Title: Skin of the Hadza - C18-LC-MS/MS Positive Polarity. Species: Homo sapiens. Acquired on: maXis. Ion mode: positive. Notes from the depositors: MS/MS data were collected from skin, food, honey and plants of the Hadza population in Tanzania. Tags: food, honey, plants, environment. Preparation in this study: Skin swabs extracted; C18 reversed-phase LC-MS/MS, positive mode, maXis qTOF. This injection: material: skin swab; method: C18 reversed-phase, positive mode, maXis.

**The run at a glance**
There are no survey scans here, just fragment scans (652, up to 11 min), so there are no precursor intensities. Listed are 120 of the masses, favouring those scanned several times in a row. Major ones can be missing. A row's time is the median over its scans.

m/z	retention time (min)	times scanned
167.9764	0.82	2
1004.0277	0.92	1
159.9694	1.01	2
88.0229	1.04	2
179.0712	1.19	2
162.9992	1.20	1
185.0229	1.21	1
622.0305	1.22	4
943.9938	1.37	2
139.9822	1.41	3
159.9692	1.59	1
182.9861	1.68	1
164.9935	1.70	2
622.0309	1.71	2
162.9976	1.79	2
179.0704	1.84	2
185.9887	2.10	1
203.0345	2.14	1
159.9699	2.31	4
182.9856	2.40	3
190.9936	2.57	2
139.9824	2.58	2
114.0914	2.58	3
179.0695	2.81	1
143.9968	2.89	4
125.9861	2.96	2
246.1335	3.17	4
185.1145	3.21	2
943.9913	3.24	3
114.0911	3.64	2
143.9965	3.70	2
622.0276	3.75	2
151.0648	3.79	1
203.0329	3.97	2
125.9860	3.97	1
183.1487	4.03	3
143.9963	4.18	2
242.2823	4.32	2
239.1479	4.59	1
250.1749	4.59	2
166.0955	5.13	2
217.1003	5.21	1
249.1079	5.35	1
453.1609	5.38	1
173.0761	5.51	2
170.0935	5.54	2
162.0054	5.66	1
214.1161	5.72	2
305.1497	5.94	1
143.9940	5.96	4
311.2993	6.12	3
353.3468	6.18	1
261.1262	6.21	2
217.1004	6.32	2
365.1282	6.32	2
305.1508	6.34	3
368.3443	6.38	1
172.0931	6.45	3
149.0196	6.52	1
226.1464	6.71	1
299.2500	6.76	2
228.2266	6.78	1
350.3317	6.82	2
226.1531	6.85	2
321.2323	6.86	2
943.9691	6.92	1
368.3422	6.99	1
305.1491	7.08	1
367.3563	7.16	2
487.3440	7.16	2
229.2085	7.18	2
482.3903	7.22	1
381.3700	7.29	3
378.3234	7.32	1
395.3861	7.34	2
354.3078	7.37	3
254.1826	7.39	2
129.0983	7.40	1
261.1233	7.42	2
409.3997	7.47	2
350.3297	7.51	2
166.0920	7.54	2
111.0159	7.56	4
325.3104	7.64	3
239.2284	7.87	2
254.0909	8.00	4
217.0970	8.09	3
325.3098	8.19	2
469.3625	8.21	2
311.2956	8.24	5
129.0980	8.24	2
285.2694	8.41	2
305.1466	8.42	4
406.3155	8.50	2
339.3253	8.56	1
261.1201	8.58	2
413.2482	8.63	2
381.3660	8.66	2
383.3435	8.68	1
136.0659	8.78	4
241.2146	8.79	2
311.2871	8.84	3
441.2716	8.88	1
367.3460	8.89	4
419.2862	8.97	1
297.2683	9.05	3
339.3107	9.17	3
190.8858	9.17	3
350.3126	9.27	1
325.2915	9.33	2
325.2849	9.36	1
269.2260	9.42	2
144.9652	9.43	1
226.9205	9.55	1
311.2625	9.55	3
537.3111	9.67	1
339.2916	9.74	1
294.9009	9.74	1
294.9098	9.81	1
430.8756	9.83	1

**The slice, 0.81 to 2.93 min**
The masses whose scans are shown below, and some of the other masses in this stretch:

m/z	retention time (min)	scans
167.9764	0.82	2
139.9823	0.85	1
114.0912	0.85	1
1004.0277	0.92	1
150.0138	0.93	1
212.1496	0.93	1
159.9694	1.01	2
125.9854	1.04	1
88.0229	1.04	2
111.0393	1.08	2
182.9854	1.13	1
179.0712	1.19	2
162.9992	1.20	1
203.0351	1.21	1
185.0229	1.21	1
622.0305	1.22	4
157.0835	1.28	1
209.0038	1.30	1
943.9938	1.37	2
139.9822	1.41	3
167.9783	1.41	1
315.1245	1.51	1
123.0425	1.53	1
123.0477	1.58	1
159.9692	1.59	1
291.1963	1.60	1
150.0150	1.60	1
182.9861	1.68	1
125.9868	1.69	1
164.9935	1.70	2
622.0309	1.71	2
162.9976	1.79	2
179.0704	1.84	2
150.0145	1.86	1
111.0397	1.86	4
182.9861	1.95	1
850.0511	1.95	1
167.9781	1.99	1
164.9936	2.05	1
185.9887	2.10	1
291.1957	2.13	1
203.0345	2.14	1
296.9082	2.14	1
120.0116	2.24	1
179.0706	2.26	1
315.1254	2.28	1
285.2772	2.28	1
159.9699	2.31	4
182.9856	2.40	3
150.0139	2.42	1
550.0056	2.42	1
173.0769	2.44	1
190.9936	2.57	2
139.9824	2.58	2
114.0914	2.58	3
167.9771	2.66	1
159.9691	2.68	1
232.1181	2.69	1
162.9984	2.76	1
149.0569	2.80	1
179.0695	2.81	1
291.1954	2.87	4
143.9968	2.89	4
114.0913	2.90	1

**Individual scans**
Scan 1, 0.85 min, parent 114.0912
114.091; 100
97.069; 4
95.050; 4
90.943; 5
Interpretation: Composition C6H12NO+; not identified further. This scan alone may not settle the call.

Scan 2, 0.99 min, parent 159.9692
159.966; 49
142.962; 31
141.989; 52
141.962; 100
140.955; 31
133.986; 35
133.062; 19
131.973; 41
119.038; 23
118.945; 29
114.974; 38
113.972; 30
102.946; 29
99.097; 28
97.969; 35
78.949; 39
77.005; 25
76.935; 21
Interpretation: Likely inorganic or metal-containing ion. This scan alone may not settle the call. Confidence 0.77.

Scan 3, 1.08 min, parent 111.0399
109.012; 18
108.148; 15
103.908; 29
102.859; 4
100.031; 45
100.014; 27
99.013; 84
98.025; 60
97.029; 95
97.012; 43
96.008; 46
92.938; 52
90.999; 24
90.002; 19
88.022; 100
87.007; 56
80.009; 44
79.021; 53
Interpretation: Not annotated.

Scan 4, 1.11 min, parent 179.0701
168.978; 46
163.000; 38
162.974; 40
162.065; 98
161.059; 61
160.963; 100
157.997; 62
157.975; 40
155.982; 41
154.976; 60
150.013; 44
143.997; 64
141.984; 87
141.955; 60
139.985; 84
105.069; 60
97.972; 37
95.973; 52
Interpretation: Ion formula probably C10H11O3+. This scan alone may not settle the call. Much of the strong signal is not assigned to this ion.

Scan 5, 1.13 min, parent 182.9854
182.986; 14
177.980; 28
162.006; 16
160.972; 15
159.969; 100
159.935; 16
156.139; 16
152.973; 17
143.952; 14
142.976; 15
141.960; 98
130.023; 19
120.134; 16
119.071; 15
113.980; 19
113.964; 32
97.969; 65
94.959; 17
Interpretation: Likely inorganic or metal-containing ion. This scan alone may not settle the call. Confidence 0.78.

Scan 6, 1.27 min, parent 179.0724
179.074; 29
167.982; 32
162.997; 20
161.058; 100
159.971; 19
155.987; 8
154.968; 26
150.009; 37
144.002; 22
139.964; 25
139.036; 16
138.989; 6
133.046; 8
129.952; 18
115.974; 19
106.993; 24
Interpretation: Ion formula probably C10H11O3+. This scan alone may not settle the call. Much of the strong signal is not assigned to this ion.

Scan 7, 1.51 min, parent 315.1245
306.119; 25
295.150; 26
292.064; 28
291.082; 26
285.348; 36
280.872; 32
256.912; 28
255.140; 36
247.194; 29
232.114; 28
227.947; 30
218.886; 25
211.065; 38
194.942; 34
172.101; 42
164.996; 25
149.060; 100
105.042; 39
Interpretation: Ion formula probably C18H19O5+. This scan alone may not settle the call. Much of the strong signal is not assigned to this ion.

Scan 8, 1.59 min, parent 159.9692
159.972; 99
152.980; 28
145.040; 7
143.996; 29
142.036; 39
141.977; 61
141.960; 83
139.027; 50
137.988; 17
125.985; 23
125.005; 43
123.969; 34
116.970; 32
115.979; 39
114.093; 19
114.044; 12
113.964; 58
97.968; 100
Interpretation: Mass differences fit CO2 to 115.979, CH2O2 to 113.964.

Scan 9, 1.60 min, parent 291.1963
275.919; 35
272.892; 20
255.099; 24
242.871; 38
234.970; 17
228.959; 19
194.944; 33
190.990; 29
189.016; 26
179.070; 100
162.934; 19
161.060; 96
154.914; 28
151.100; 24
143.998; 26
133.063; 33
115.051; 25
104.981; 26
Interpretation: Tentatively Octinoxate, CCCCC(CC)COC(=O)C=Cc1ccc(OC)cc1 (C18H26O3, [M+H]+). Much of the strong signal is not assigned to this ion.

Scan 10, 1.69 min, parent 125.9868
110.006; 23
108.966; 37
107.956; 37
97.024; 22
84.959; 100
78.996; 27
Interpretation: Likely inorganic or metal-containing ion. This scan alone may not settle the call. Confidence 0.67.

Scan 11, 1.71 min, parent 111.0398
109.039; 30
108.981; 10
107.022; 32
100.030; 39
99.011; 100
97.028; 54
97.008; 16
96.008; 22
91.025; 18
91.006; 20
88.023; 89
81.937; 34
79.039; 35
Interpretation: Unassigned.

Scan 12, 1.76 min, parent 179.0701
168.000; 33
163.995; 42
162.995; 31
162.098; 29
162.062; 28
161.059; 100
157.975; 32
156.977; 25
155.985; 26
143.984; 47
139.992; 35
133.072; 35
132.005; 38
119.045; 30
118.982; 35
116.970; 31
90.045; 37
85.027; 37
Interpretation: Ion C10H11O3+, likely [M+H]+ of C10H10O3; structure open. Much of the strong signal is not assigned to this ion.

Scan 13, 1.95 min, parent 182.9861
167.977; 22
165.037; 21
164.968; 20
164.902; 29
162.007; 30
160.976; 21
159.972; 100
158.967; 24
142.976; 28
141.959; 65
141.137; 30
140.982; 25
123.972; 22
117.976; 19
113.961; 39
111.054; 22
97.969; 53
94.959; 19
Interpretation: Likely inorganic or metal-containing ion. This scan alone may not settle the call. Confidence 0.78.

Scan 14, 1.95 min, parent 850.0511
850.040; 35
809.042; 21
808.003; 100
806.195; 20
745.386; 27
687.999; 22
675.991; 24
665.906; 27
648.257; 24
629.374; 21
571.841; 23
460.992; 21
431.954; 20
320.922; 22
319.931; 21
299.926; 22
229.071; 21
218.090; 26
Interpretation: Mass differences fit C3H6 to 808.003, C6H10O5 to 687.999.

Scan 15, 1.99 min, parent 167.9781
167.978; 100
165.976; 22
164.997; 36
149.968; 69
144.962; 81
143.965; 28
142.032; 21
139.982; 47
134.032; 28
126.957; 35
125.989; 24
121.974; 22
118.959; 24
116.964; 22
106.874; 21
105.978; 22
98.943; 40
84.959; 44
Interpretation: Mass differences fit H2O to 149.968, CO to 139.982.

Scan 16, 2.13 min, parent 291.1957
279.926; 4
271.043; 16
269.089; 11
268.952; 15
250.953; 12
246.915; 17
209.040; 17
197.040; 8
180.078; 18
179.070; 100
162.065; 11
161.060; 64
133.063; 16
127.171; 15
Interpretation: Tentatively Octinoxate, CCCCC(CC)COC(=O)C=Cc1ccc(OC)cc1 or a related isomer (C18H26O3, [M+H]+). Confidence 0.57. Class: Cinnamic acids and derivatives. This scan alone may not settle the call.
Chance of each structure for C18H26O3 [M+H]+:
- Octinoxate, CCCCC(CC)COC(=O)C=Cc1ccc(OC)cc1 0.36
- not listed 0.64
Annotated peaks:
- 161.060 C10H9O2+
- 179.070 C10H11O3+

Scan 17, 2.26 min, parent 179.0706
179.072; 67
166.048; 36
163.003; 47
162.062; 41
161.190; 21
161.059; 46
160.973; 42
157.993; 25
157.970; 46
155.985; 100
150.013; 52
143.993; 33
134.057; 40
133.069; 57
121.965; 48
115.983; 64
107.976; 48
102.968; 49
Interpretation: Ion formula probably C10H11O3+. This scan alone may not settle the call. Much of the strong signal is not assigned to this ion.

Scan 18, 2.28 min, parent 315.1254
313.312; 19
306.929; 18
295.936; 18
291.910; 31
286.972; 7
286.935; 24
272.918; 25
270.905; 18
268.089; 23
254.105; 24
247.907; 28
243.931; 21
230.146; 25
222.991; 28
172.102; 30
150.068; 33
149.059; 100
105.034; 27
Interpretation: Tentatively Diethylene glycol dibenzoate, O=C(OCCOCCOC(=O)c1ccccc1)c1ccccc1 (C18H18O5, [M+H]+). Much of the strong signal is not assigned to this ion.

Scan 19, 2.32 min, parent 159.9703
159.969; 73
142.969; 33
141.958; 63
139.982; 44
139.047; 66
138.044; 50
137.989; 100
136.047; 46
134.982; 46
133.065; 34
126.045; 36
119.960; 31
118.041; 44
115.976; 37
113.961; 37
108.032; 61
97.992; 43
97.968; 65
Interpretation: Likely inorganic or metal-containing ion. This scan alone may not settle the call. Confidence 0.72.

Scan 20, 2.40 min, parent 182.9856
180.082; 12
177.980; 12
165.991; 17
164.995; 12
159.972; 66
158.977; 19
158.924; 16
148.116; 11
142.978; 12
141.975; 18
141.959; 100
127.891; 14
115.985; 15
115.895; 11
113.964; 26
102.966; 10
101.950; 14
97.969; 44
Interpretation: Likely inorganic or metal-containing ion. This scan alone may not settle the call. Confidence 0.78.

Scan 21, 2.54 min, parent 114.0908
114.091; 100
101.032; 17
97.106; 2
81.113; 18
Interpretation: Ion formula probably C6H12NO+.

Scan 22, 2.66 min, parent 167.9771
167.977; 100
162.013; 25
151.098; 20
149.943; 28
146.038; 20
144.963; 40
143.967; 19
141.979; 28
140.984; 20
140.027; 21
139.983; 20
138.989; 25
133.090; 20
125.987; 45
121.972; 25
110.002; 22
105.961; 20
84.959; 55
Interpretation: Mass differences fit CO to 139.983, CH2O2 to 121.972.

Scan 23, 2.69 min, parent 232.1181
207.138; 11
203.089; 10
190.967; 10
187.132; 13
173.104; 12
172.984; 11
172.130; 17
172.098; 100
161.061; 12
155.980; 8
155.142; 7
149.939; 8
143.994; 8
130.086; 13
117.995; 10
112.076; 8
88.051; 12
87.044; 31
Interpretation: Ion formula probably C10H18NO5+. Confidence 0.64.
Chance of each structure for C10H17NO5 [M+H]+:
- 2-[acetyl(2-acetyloxyethyl)amino]ethyl acetate, CC(=O)OCCN(CCOC(C)=O)C(C)=O 0.17
- not listed 0.83
Annotated peaks:
- 87.044 C4H7O2+
- 112.076 C6H10NO+
- 130.086 C6H12NO2+
- 161.061 C10H9O2+
- 172.098 C8H14NO3+ loss of C2H4O2

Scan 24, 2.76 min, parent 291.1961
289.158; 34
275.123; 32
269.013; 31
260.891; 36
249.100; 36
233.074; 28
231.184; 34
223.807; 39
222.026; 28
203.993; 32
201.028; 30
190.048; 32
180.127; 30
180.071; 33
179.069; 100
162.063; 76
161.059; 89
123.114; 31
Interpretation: Tentatively Octinoxate, CCCCC(CC)COC(=O)C=Cc1ccc(OC)cc1 or a related isomer (C18H26O3, [M+H]+). Much of the strong signal is not assigned to this ion.

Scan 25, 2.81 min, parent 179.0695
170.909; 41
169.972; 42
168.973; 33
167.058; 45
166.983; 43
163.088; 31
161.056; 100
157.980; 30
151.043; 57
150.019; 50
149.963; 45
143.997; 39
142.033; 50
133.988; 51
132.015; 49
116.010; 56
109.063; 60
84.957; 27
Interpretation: Ion formula probably C10H11O3+. This scan alone may not settle the call. Much of the strong signal is not assigned to this ion.

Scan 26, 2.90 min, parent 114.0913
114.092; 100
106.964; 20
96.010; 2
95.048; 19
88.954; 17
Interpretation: Composition C6H12NO+; not identified further.

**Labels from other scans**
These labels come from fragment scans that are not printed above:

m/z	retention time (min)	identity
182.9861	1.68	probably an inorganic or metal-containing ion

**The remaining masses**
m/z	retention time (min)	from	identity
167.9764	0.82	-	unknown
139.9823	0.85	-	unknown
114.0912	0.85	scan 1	probably C6H12NO+
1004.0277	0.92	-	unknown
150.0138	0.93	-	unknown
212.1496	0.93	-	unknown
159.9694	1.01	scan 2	probably an inorganic or metal-containing ion
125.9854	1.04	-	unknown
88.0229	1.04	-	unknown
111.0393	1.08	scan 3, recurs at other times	unknown (perhaps background, or a peak's tail)
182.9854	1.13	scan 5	probably an inorganic or metal-containing ion
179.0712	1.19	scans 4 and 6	tentatively C10H11O3+ (the spectrum may be mixed)
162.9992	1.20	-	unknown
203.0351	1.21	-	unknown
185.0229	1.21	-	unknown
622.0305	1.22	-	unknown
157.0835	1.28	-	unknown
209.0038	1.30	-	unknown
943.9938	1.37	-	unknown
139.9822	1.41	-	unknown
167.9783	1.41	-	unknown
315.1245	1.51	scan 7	tentatively C18H19O5+ (the spectrum may be mixed)
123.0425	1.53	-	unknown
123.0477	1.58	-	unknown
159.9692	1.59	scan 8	unknown
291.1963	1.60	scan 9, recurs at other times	tentatively Octinoxate, C18H26O3 [M+H]+ (the spectrum may be mixed), usually a lab contaminant (perhaps background, or a peak's tail)
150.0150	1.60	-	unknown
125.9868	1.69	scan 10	probably an inorganic or metal-containing ion
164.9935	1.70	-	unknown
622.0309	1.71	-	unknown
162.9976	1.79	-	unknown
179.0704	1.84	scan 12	probably C10H10O3 [M+H]+ (the spectrum may be mixed)
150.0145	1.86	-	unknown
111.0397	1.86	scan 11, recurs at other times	unknown (perhaps background, or a peak's tail)
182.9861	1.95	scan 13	probably an inorganic or metal-containing ion
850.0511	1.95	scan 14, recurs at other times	unknown (perhaps background, or a peak's tail)
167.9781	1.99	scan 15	unknown
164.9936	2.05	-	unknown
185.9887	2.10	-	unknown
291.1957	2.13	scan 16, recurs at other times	tentatively Octinoxate or an isomer, C18H26O3 [M+H]+, usually a lab contaminant (perhaps background, or a peak's tail)
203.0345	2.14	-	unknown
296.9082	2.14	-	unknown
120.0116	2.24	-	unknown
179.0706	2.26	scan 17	tentatively C10H11O3+ (the spectrum may be mixed)
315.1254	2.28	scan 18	tentatively Diethylene glycol dibenzoate, C18H18O5 [M+H]+ (the spectrum may be mixed), usually a lab contaminant
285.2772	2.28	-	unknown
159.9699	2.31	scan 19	probably an inorganic or metal-containing ion
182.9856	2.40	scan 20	probably an inorganic or metal-containing ion
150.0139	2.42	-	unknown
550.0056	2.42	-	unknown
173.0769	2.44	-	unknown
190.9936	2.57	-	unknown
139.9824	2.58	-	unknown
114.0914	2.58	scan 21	tentatively C6H12NO+
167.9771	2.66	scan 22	unknown
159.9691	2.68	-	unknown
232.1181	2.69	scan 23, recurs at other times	tentatively C10H18NO5+ (perhaps background, or a peak's tail)
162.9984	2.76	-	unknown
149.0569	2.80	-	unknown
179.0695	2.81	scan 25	tentatively C10H11O3+ (the spectrum may be mixed)
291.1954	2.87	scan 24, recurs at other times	tentatively Octinoxate or an isomer, C18H26O3 [M+H]+ (the spectrum may be mixed), usually a lab contaminant (perhaps background, or a peak's tail)
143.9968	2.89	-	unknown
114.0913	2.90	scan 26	probably C6H12NO+